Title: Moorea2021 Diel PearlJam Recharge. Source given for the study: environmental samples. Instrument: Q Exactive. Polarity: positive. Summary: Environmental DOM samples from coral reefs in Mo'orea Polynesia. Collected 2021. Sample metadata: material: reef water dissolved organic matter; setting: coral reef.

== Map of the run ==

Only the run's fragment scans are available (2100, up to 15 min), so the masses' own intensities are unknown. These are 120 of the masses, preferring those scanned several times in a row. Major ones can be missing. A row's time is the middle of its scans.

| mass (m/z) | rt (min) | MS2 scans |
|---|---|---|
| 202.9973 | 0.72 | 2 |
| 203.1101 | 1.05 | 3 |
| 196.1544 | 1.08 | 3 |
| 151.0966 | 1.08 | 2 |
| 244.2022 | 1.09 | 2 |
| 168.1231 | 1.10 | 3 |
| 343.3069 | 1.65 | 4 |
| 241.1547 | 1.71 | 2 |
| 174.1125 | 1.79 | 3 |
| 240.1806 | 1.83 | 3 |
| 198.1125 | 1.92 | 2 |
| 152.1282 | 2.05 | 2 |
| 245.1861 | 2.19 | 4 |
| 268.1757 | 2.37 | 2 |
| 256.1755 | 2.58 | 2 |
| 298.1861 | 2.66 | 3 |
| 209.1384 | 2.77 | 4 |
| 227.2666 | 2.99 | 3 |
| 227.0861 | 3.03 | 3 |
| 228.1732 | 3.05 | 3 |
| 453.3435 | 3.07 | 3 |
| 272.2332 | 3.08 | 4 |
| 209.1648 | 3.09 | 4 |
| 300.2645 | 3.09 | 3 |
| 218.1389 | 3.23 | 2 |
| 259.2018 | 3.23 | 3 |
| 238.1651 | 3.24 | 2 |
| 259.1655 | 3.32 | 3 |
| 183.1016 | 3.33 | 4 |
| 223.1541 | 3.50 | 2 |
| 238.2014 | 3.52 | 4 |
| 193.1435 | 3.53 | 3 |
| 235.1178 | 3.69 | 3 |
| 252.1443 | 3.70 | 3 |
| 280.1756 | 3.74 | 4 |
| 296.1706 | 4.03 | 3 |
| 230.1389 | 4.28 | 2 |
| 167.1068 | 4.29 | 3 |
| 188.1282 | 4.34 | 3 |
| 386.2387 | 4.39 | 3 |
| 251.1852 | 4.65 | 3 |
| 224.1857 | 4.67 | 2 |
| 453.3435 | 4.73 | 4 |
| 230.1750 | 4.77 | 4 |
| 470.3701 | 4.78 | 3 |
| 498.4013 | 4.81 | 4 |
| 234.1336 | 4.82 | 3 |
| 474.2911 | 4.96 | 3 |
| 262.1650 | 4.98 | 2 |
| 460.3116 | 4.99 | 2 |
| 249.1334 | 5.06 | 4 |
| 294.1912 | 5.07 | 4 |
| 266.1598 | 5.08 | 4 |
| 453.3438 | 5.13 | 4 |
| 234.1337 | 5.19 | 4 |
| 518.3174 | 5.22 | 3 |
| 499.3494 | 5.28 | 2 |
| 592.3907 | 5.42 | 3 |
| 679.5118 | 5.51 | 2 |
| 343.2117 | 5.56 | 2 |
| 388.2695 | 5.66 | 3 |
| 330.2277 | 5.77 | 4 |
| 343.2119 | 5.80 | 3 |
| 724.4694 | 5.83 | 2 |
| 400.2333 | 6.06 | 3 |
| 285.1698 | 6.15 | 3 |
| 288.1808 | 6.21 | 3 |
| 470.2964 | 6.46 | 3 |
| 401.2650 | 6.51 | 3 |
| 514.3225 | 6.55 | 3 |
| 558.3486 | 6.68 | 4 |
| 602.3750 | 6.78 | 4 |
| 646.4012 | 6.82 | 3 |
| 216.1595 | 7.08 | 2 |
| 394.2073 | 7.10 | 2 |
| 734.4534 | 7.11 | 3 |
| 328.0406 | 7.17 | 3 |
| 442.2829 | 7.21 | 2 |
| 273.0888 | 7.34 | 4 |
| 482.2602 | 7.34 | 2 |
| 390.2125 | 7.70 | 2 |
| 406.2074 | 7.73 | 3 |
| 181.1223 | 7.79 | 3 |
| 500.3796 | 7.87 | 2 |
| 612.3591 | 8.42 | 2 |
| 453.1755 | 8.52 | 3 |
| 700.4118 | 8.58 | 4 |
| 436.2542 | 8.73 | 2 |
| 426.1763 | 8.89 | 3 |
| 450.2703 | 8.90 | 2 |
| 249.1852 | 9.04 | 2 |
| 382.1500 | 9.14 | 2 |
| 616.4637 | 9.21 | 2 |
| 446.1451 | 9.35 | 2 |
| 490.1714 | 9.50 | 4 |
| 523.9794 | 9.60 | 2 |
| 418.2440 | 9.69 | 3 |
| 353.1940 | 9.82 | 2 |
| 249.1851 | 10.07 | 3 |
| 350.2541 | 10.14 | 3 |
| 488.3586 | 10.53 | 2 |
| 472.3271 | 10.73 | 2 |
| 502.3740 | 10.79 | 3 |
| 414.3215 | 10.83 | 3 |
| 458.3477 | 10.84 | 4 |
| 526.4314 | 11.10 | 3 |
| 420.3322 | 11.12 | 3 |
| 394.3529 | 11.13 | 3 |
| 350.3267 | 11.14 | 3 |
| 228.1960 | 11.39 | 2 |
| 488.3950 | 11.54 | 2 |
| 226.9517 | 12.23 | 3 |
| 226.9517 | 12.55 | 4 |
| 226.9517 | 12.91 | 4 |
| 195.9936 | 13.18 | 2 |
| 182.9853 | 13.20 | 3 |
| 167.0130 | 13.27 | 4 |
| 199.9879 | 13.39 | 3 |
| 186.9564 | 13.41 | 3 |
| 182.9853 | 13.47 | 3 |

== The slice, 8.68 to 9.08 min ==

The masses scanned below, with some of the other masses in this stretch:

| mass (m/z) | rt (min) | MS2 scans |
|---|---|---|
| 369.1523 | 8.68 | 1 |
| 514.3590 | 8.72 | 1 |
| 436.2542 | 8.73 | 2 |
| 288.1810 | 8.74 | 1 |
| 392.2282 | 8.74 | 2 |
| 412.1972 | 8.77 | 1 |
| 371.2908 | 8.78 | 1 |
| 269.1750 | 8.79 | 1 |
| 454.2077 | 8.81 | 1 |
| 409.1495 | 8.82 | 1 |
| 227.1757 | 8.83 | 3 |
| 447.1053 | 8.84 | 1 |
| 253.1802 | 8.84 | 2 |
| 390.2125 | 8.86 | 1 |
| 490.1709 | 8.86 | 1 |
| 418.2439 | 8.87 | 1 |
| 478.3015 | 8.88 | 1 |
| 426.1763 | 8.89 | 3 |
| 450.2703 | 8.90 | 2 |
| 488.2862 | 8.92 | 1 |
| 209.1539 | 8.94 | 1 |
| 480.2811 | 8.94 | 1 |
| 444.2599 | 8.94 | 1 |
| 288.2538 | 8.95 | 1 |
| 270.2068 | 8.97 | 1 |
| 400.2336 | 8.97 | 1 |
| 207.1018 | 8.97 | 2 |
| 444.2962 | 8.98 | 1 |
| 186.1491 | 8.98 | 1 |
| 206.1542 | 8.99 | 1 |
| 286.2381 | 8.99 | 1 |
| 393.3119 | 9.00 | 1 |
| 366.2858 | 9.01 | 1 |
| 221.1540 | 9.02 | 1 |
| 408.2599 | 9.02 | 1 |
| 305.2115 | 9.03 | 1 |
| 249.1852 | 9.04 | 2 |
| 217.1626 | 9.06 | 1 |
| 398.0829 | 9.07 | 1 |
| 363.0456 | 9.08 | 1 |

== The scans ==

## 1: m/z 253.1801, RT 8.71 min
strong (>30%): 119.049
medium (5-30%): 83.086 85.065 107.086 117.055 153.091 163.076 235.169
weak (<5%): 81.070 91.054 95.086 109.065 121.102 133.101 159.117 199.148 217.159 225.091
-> Likely formula C15H24O3 ([M+H]+, ion C15H25O3+).
Peak assignments:
- 83.086 C6H11+ (loss of C9H14O3)
- 85.065 C5H9O+ (loss of C10H16O2)
- 95.086 C7H11+ (loss of C8H14O3)
- 107.086 C8H11+ (loss of C7H14O3)
- 117.055 C5H9O3+ (loss of C10H16)
- 119.049 C8H7O+
- 153.091 C9H13O2+ (loss of C6H12O)
- 159.117 C12H15+
- 199.148 C15H19+ (loss of 3 H2O)
- 217.159 C15H21O+ (loss of 2 H2O)
- 235.169 C15H23O2+ (loss of H2O)

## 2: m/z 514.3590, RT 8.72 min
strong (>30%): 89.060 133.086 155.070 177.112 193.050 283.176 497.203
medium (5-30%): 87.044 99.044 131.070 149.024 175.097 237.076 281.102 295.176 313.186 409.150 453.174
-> Likely formula C24H48O10 ([M+NH4]+, ion C24H52NO10+).
Peak assignments:
- 87.044 C4H7O2+
- 89.060 C4H9O2+
- 99.044 C5H7O2+
- 131.070 C6H11O3+
- 133.086 C6H13O3+
- 149.024 C8H5O3+
- 155.070 C8H11O3+
- 175.097 C8H15O4+
- 177.112 C8H17O4+
- 193.050 C10H9O4+
- 237.076 C12H13O5+
- 283.176 C12H27O7+
- 295.176 C13H27O7+
- 313.186 C13H29O8+

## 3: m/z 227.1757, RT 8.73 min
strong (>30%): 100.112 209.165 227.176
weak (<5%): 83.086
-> The ion is C12H23N2O2+.
Peak assignments:
- 83.086 C6H11+ (loss of C6H12N2O2)
- 100.112 C6H14N+ (loss of C6H9NO2)
- 209.165 C12H21N2O+ (loss of H2O)
- 227.176 precursor

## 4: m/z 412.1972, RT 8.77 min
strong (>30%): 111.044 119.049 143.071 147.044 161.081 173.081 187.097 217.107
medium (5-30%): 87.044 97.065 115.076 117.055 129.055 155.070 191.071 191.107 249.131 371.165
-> Likely formula C20H26O8 ([M+NH4]+, ion C20H30NO8+).
Peak assignments:
- 87.044 C4H7O2+
- 97.065 C6H9O+
- 111.044 C6H7O2+
- 115.076 C6H11O2+
- 117.055 C5H9O3+
- 119.049 C8H7O+
- 129.055 C6H9O3+
- 143.071 C7H11O3+
- 147.044 C9H7O2+
- 155.070 C8H11O3+
- 161.081 C7H13O4+
- 173.081 C8H13O4+
- 187.097 C9H15O4+
- 191.071 C11H11O3+
- 191.107 C12H15O2+
- 217.107 C10H17O5+ (loss of C10H13NO3)

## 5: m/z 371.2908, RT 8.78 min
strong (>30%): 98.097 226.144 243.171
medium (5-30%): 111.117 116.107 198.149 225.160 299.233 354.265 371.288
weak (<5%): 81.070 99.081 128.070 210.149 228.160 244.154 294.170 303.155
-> The ion is C20H39N2O4+.
Peak assignments:
- 81.070 C6H9+
- 98.097 C6H12N+
- 99.081 C6H11O+
- 111.117 C8H15+
- 116.107 C6H14NO+
- 128.070 C6H10NO2+
- 198.149 C11H20NO2+ (loss of C9H19NO2)
- 225.160 C12H21N2O2+ (loss of C8H18O2)
- 226.144 C12H20NO3+ (loss of C8H19NO)
- 243.171 C12H23N2O3+ (loss of C8H16O)
- 244.154 C12H22NO4+ (loss of C8H17N)
- 299.233 C16H31N2O3+ (loss of C4H8O)
- 354.265 C20H36NO4+ (loss of NH3)
- 371.288 precursor

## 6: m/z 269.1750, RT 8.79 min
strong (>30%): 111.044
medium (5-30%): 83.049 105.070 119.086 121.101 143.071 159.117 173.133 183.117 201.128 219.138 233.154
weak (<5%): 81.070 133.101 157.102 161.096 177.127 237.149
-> Likely formula C15H24O4 ([M+H]+, ion C15H25O4+).
Peak assignments:
- 83.049 C5H7O+ (loss of C10H18O3)
- 105.070 C8H9+ (loss of C7H16O4)
- 111.044 C6H7O2+ (loss of C9H18O2)
- 119.086 C9H11+ (loss of C6H14O4)
- 121.101 C9H13+ (loss of C6H12O4)
- 133.101 C10H13+ (loss of C5H12O4)
- 143.071 C7H11O3+ (loss of C8H14O)
- 157.102 C12H13+
- 159.117 C12H15+
- 173.133 C13H17+
- 183.117 C14H15+
- 201.128 C14H17O+
- 219.138 C14H19O2+
- 233.154 C15H21O2+ (loss of 2 H2O)

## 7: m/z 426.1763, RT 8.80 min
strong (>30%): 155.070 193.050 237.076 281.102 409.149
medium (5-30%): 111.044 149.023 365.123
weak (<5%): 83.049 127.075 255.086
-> Likely formula C20H24O9 ([M+NH4]+, ion C20H28NO9+). Likely class: Carboxylic acids and derivatives.
Structure candidates for C20H24O9 [M+NH4]+, most likely first:
- O=C1CCCCC(=O)OCCOC(=O)c2cccc(c2)C(=O)OCCOCCO1 0.10
- O=C1CCCCC(=O)OCCOC(=O)c2ccccc2C(=O)OCCOCCO1 0.05
- not listed 0.85
Peak assignments:
- 83.049 C5H7O+
- 111.044 C6H7O2+
- 149.023 C8H5O3+
- 155.070 C8H11O3+
- 193.050 C10H9O4+
- 237.076 C12H13O5+ (loss of C8H15NO4)
- 281.102 C14H17O6+ (loss of C6H11NO3)
- 365.123 C18H21O8+ (loss of C2H7NO)
- 409.149 C20H25O9+ (loss of NH3)

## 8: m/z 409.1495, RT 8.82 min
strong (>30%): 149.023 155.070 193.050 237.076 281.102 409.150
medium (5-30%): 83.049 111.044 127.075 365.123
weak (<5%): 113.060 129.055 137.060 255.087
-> Comes out with scan 7, and together they fit one molecule, C20H24O9, as [M+NH4]+ there and [M+H]+ here. The ion is then C20H25O9+.
Peak assignments:
- 83.049 C5H7O+
- 111.044 C6H7O2+
- 113.060 C6H9O2+
- 127.075 C7H11O2+
- 149.023 C8H5O3+
- 155.070 C8H11O3+
- 193.050 C10H9O4+
- 237.076 C12H13O5+ (loss of C8H12O4)
- 255.087 C12H15O6+ (loss of C8H10O3)
- 281.102 C14H17O6+ (loss of C6H8O3)
- 365.123 C18H21O8+ (loss of C2H4O)
- 409.150 precursor

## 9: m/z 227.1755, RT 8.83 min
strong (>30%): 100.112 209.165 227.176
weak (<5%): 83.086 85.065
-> The ion is C12H23N2O2+.
Peak assignments:
- 83.086 C6H11+ (loss of C6H12N2O2)
- 100.112 C6H14N+ (loss of C6H9NO2)
- 209.165 C12H21N2O+ (loss of H2O)
- 227.176 precursor

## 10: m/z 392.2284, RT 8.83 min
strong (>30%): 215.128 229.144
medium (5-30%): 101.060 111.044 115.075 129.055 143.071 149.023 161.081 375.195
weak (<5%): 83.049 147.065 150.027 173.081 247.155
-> Likely formula C18H30O8 ([M+NH4]+, ion C18H34NO8+). Likely class: Carboxylic acids and derivatives.
Structure candidates for C18H30O8 [M+NH4]+, most likely first:
- CC(C)(COC(=O)CCCCCC(=O)O)COC(=O)CCCCC(=O)O (in silico) 0.15
- not listed 0.85
Peak assignments:
- 83.049 C5H7O+
- 101.060 C5H9O2+
- 111.044 C6H7O2+
- 115.075 C6H11O2+
- 129.055 C6H9O3+
- 143.071 C7H11O3+
- 147.065 C6H11O4+
- 149.023 C8H5O3+
- 161.081 C7H13O4+
- 215.128 C11H19O4+ (loss of C7H15NO4)
- 229.144 C12H21O4+ (loss of C6H13NO4)
- 247.155 C12H23O5+ (loss of C6H11NO3)

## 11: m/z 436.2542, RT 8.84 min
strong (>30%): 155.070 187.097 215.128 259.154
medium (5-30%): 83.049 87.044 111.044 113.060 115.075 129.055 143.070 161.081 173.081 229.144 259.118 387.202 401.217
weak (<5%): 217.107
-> Likely formula C20H34O9 ([M+NH4]+, ion C20H38NO9+).
Peak assignments:
- 83.049 C5H7O+
- 87.044 C4H7O2+
- 111.044 C6H7O2+
- 113.060 C6H9O2+
- 115.075 C6H11O2+
- 129.055 C6H9O3+
- 143.070 C7H11O3+
- 155.070 C8H11O3+
- 161.081 C7H13O4+
- 173.081 C8H13O4+
- 187.097 C9H15O4+
- 215.128 C11H19O4+
- 217.107 C10H17O5+
- 229.144 C12H21O4+
- 259.118 C12H19O6+ (loss of C8H19NO3)
- 259.154 C13H23O5+ (loss of C7H15NO4)
- 387.202 C19H31O8+
- 401.217 C20H33O8+ (loss of H2O + NH3)

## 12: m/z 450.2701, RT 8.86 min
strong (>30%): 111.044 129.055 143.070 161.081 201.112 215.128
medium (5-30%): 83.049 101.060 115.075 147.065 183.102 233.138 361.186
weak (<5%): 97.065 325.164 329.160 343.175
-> Likely formula C21H36O9 ([M+NH4]+, ion C21H40NO9+).
Peak assignments:
- 83.049 C5H7O+
- 101.060 C5H9O2+
- 111.044 C6H7O2+
- 115.075 C6H11O2+
- 129.055 C6H9O3+
- 143.070 C7H11O3+
- 147.065 C6H11O4+
- 161.081 C7H13O4+
- 183.102 C10H15O3+
- 201.112 C10H17O4+
- 215.128 C11H19O4+
- 233.138 C11H21O5+
- 361.186 C17H29O8+ (loss of C4H11NO)

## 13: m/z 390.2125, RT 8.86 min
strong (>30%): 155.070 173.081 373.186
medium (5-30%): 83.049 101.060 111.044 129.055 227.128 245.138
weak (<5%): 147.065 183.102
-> Likely formula C18H28O8 ([M+NH4]+, ion C18H32NO8+). Likely class: Carboxylic acids and derivatives.
Structure candidates for C18H28O8 [M+NH4]+, most likely first:
- O=C1CCCCC(=O)OCCOC(=O)CCCCC(=O)OCCCCO1 (in silico) 0.11
- not listed 0.89
Peak assignments:
- 83.049 C5H7O+
- 101.060 C5H9O2+
- 111.044 C6H7O2+
- 129.055 C6H9O3+
- 155.070 C8H11O3+
- 173.081 C8H13O4+
- 227.128 C12H19O4+ (loss of C6H13NO4)
- 245.138 C12H21O5+ (loss of C6H11NO3)
- 373.186 C18H29O8+ (loss of NH3)

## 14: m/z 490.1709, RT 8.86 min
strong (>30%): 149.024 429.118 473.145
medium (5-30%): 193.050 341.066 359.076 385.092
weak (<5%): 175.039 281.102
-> Likely formula C24H24O10 ([M+NH4]+, ion C24H28NO10+). Likely class: Carboxylic acids and derivatives.
Structure candidates for C24H24O10 [M+NH4]+, most likely first:
- O=C1OCCOCCOC(=O)c2ccc(cc2)C(=O)OCCOCCOC(=O)c2ccc1cc2 0.22
- O=C1OCCOCCOC(=O)c2cccc(c2)C(=O)OCCOCCOC(=O)c2cccc1c2 0.13
- O=C1OCCOCCOC(=O)c2ccccc2C(=O)OCCOCCOC(=O)c2ccccc21 0.05
- not listed 0.60
Peak assignments:
- 149.024 C8H5O3+
- 175.039 C10H7O3+
- 193.050 C10H9O4+
- 341.066 C18H13O7+ (loss of C6H15NO3)
- 359.076 C18H15O8+ (loss of C6H13NO2)
- 385.092 C20H17O8+ (loss of C4H11NO2)
- 429.118 C22H21O9+ (loss of C2H7NO)
- 473.145 C24H25O10+ (loss of NH3)

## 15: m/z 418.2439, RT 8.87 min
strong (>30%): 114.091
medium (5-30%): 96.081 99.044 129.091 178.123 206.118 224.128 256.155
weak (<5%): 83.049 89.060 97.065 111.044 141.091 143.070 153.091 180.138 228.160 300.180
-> The ion is C20H36NO8+.
Peak assignments:
- 89.060 C4H9O2+
- 96.081 C6H10N+
- 99.044 C5H7O2+
- 111.044 C6H7O2+
- 114.091 C6H12NO+
- 129.091 C7H13O2+
- 178.123 C11H16NO+
- 206.118 C12H16NO2+
- 224.128 C12H18NO3+ (loss of C8H18O5)
- 228.160 C12H22NO3+ (loss of C8H14O5)
- 256.155 C13H22NO4+ (loss of C7H14O4)
- 300.180 C15H26NO5+ (loss of C5H10O3)

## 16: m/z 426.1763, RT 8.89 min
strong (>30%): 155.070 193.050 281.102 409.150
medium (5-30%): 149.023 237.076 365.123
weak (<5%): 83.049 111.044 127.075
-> Likely formula C20H24O9 ([M+NH4]+, ion C20H28NO9+). Likely class: Carboxylic acids and derivatives.
Structure candidates for C20H24O9 [M+NH4]+, most likely first:
- O=C1CCCCC(=O)OCCOC(=O)c2cccc(c2)C(=O)OCCOCCO1 0.10
- O=C1CCCCC(=O)OCCOC(=O)c2ccccc2C(=O)OCCOCCO1 0.05
- not listed 0.85
Peak assignments:
- 149.023 C8H5O3+
- 155.070 C8H11O3+
- 193.050 C10H9O4+
- 237.076 C12H13O5+ (loss of C8H15NO4)
- 281.102 C14H17O6+ (loss of C6H11NO3)
- 365.123 C18H21O8+ (loss of C2H7NO)
- 409.150 C20H25O9+ (loss of NH3)

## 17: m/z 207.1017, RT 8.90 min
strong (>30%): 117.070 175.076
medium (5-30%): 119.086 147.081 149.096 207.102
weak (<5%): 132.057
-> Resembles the [M+H-H2O]+ spectrum of Sinapyl alcohol (COc1cc(C=CCO)cc(OC)c1O, m/z 193.0859); the precursor differs by +CH2. Ion formula C12H15O3+. The scaffold is a hypothesis.
Peak assignments:
- 117.070 C9H9+ (loss of C3H6O3)
- 119.086 C9H11+ (loss of C3H4O3)
- 147.081 C10H11O+ (loss of C2H4O2)
- 175.076 C11H11O2+ (loss of CH4O)
- 207.102 precursor

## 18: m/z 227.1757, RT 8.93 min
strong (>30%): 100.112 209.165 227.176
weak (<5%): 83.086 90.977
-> The ion is C12H23N2O2+.
Peak assignments:
- 100.112 C6H14N+ (loss of C6H9NO2)
- 209.165 C12H21N2O+ (loss of H2O)
- 227.176 precursor

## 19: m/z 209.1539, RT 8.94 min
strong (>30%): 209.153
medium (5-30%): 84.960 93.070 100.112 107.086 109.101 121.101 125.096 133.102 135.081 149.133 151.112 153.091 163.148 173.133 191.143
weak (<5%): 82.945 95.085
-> The ion is C13H21O2+.
Structure candidates for C13H20O2 [M+H]+, most likely first:
- CC(=O)C=CC12OC1(C)CCCC2(C)C 0.11
- 3,3,5-trimethyl-4-[(E)-3-oxobut-1-enyl]cyclohexan-1-one, CC(=O)C=CC1C(C)CC(=O)CC1(C)C 0.03
- not listed 0.86
Peak assignments:
- 93.070 C7H9+ (loss of C6H12O2)
- 95.085 C7H11+ (loss of C6H10O2)
- 107.086 C8H11+ (loss of C5H10O2)
- 109.101 C8H13+ (loss of C5H8O2)
- 121.101 C9H13+ (loss of C4H8O2)
- 125.096 C8H13O+ (loss of C5H8O)
- 133.102 C10H13+ (loss of C3H8O2)
- 135.081 C9H11O+ (loss of C4H10O)
- 149.133 C11H17+ (loss of C2H4O2)
- 151.112 C10H15O+ (loss of C3H6O)
- 153.091 C9H13O2+ (loss of C4H8)
- 163.148 C12H19+ (loss of CH2O2)
- 173.133 C13H17+ (loss of 2 H2O)
- 191.143 C13H19O+ (loss of H2O)
- 209.153 precursor

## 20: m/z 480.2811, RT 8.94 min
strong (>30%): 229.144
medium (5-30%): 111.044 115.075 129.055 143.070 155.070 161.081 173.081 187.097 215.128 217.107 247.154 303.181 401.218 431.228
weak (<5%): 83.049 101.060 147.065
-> Likely formula C22H38O10 ([M+NH4]+, ion C22H42NO10+). Likely class: Carboxylic acids and derivatives.
Peak assignments:
- 83.049 C5H7O+
- 111.044 C6H7O2+
- 115.075 C6H11O2+
- 129.055 C6H9O3+
- 143.070 C7H11O3+
- 155.070 C8H11O3+
- 161.081 C7H13O4+
- 173.081 C8H13O4+
- 187.097 C9H15O4+
- 215.128 C11H19O4+
- 217.107 C10H17O5+
- 229.144 C12H21O4+
- 247.154 C12H23O5+
- 303.181 C15H27O6+ (loss of C7H15NO4)
- 401.218 C20H33O8+
- 431.228 C21H35O9+

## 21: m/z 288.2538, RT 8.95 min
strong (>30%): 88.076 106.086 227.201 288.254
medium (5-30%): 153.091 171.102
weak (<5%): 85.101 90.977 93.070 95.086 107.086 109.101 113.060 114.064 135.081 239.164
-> Tentative: Lauryl diethanolamide (C16H33NO3, [M+H]+), C(CCCCCCCC)CCC(=O)N(CCO)CCO, or a close isomer. The spectrum does not place double bonds or branches. Class: Lipids and lipid-like molecules / Fatty Acyls.
Peak assignments:
- 85.101 C6H13+
- 88.076 C4H10NO+
- 95.086 C7H11+
- 106.086 C4H12NO2+ (loss of C12H22O)
- 109.101 C8H13+
- 227.201 C14H27O2+ (loss of C2H7NO)
- 288.254 precursor

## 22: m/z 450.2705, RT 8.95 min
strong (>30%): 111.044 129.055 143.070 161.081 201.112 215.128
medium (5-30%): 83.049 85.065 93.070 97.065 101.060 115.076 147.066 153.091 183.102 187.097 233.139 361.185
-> Likely formula C21H36O9 ([M+NH4]+, ion C21H40NO9+).
Peak assignments:
- 83.049 C5H7O+
- 85.065 C5H9O+
- 93.070 C7H9+
- 97.065 C6H9O+
- 101.060 C5H9O2+
- 111.044 C6H7O2+
- 115.076 C6H11O2+
- 129.055 C6H9O3+
- 143.070 C7H11O3+
- 147.066 C6H11O4+
- 153.091 C9H13O2+
- 161.081 C7H13O4+
- 183.102 C10H15O3+
- 187.097 C9H15O4+
- 201.112 C10H17O4+
- 215.128 C11H19O4+
- 233.139 C11H21O5+
- 361.185 C17H29O8+ (loss of C4H11NO)

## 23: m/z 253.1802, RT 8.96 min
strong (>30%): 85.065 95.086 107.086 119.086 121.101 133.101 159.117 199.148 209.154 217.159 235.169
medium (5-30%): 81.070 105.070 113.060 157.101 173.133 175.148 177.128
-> The ion is C15H25O3+.
Peak assignments:
- 81.070 C6H9+ (loss of C9H16O3)
- 85.065 C5H9O+ (loss of C10H16O2)
- 95.086 C7H11+ (loss of C8H14O3)
- 105.070 C8H9+ (loss of C7H16O3)
- 107.086 C8H11+ (loss of C7H14O3)
- 113.060 C6H9O2+ (loss of C9H16O)
- 119.086 C9H11+ (loss of C6H14O3)
- 121.101 C9H13+ (loss of C6H12O3)
- 133.101 C10H13+ (loss of C5H12O3)
- 157.101 C12H13+
- 159.117 C12H15+
- 173.133 C13H17+
- 175.148 C13H19+ (loss of C2H6O3)
- 177.128 C12H17O+ (loss of C3H8O2)
- 199.148 C15H19+ (loss of 3 H2O)
- 209.154 C13H21O2+ (loss of C2H4O)
- 217.159 C15H21O+ (loss of 2 H2O)
- 235.169 C15H23O2+ (loss of H2O)

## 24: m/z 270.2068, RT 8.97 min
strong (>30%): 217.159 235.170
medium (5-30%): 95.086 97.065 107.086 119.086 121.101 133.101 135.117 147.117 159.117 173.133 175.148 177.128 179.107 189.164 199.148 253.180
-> Likely formula C15H24O3 ([M+NH4]+, ion C15H28NO3+).
Peak assignments:
- 95.086 C7H11+ (loss of C8H17NO3)
- 97.065 C6H9O+ (loss of C9H19NO2)
- 107.086 C8H11+ (loss of C7H17NO3)
- 119.086 C9H11+
- 121.101 C9H13+ (loss of C6H15NO3)
- 133.101 C10H13+
- 135.117 C10H15+ (loss of C5H13NO3)
- 147.117 C11H15+
- 159.117 C12H15+
- 173.133 C13H17+
- 175.148 C13H19+
- 177.128 C12H17O+
- 189.164 C14H21+
- 199.148 C15H19+
- 217.159 C15H21O+ (loss of 2 H2O + NH3)
- 235.170 C15H23O2+ (loss of H2O + NH3)
- 253.180 C15H25O3+ (loss of NH3)

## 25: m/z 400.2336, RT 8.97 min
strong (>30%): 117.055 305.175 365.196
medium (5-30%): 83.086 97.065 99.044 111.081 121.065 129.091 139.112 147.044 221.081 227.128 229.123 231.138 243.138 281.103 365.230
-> Likely formula C20H30O7 ([M+NH4]+, ion C20H34NO7+).
Peak assignments:
- 83.086 C6H11+
- 97.065 C6H9O+
- 99.044 C5H7O2+
- 111.081 C7H11O+
- 117.055 C5H9O3+
- 121.065 C8H9O+
- 129.091 C7H13O2+
- 139.112 C9H15O+
- 147.044 C9H7O2+
- 227.128 C12H19O4+ (loss of C8H15NO3)
- 305.175 C18H25O4+
- 365.196 C20H29O6+ (loss of H2O + NH3)

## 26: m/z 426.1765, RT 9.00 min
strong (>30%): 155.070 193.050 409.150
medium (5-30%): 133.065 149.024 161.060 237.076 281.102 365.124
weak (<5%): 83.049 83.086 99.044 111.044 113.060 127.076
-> Likely formula C20H24O9 ([M+NH4]+, ion C20H28NO9+). Likely class: Carboxylic acids and derivatives.
Structure candidates for C20H24O9 [M+NH4]+, most likely first:
- O=C1CCCCC(=O)OCCOC(=O)c2cccc(c2)C(=O)OCCOCCO1 0.10
- O=C1CCCCC(=O)OCCOC(=O)c2ccccc2C(=O)OCCOCCO1 0.05
- not listed 0.85
Peak assignments:
- 111.044 C6H7O2+
- 133.065 C9H9O+
- 149.024 C8H5O3+
- 155.070 C8H11O3+
- 161.060 C10H9O2+
- 193.050 C10H9O4+
- 237.076 C12H13O5+ (loss of C8H15NO4)
- 281.102 C14H17O6+ (loss of C6H11NO3)
- 365.124 C18H21O8+ (loss of C2H7NO)
- 409.150 C20H25O9+ (loss of NH3)

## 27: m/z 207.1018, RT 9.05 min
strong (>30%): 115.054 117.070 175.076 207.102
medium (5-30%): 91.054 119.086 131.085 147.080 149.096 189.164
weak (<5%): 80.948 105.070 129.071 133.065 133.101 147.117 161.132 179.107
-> The ion is C12H15O3+.
Peak assignments:
- 91.054 C7H7+ (loss of C5H8O3)
- 115.054 C9H7+ (loss of C3H8O3)
- 117.070 C9H9+ (loss of C3H6O3)
- 119.086 C9H11+ (loss of C3H4O3)
- 131.085 C10H11+ (loss of C2H4O3)
- 147.080 C10H11O+ (loss of C2H4O2)
- 149.096 C10H13O+ (loss of C2H2O2)
- 175.076 C11H11O2+ (loss of CH4O)
- 179.107 C11H15O2+ (loss of CO)
- 207.102 precursor

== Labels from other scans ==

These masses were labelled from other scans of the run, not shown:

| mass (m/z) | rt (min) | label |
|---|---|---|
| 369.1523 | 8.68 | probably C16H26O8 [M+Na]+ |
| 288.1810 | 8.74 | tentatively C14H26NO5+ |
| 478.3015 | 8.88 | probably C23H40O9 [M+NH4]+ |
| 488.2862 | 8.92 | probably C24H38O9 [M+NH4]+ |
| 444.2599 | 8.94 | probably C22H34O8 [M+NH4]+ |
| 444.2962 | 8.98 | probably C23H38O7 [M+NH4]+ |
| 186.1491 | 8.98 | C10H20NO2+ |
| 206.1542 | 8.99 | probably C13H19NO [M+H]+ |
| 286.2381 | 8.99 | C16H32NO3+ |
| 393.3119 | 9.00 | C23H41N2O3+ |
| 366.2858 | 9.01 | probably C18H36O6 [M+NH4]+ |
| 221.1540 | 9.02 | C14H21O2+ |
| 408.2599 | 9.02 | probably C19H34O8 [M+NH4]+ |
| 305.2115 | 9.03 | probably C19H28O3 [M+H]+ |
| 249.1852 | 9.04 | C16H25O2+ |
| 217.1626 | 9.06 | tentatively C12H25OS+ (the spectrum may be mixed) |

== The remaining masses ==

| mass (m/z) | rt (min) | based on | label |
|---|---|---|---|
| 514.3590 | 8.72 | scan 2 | probably C24H48O10 [M+NH4]+ |
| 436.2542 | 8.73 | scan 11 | probably C20H34O9 [M+NH4]+, in a PEG-type series, so probably a contaminant |
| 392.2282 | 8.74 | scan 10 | probably C18H30O8 [M+NH4]+, in a PEG-type series, so probably a contaminant |
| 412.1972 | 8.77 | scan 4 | probably C20H26O8 [M+NH4]+ |
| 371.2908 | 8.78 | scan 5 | C20H39N2O4+ |
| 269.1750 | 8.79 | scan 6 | probably C15H24O4 [M+H]+ |
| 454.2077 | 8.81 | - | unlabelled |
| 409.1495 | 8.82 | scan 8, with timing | probably [M+H]+ of the molecule that gives 426.1763 (C20H24O9) |
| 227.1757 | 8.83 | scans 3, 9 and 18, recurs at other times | C12H23N2O2+ (perhaps background, or a peak's tail) |
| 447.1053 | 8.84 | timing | probably [M+K]+ of the molecule that gives 426.1763 (C20H24O9) |
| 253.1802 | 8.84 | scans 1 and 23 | probably C15H24O3 [M+H]+ |
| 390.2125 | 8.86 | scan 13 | probably C18H28O8 [M+NH4]+ |
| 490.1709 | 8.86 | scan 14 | probably C24H24O10 [M+NH4]+ |
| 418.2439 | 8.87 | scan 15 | C20H36NO8+ |
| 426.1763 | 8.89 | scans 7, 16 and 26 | probably C20H24O9 [M+NH4]+ |
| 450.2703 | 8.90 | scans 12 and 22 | probably C21H36O9 [M+NH4]+ |
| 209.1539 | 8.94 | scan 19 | C13H21O2+ |
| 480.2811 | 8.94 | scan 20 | probably C22H38O10 [M+NH4]+, in a PEG-type series, so probably a contaminant |
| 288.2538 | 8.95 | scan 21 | tentatively Lauryl diethanolamide or an isomer, C16H33NO3 [M+H]+, usually a lab contaminant |
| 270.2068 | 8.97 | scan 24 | probably C15H24O3 [M+NH4]+ |
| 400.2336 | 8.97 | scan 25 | probably C20H30O7 [M+NH4]+ |
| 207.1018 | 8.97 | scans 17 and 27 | C12H15O3+ |
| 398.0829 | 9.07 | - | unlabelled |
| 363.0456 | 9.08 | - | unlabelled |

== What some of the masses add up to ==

- At 8.89 min, 3 masses probably come from one molecule, C20H24O9: 426.1763 [M+NH4]+, 409.1495 [M+H]+ and 447.1053 [M+K]+.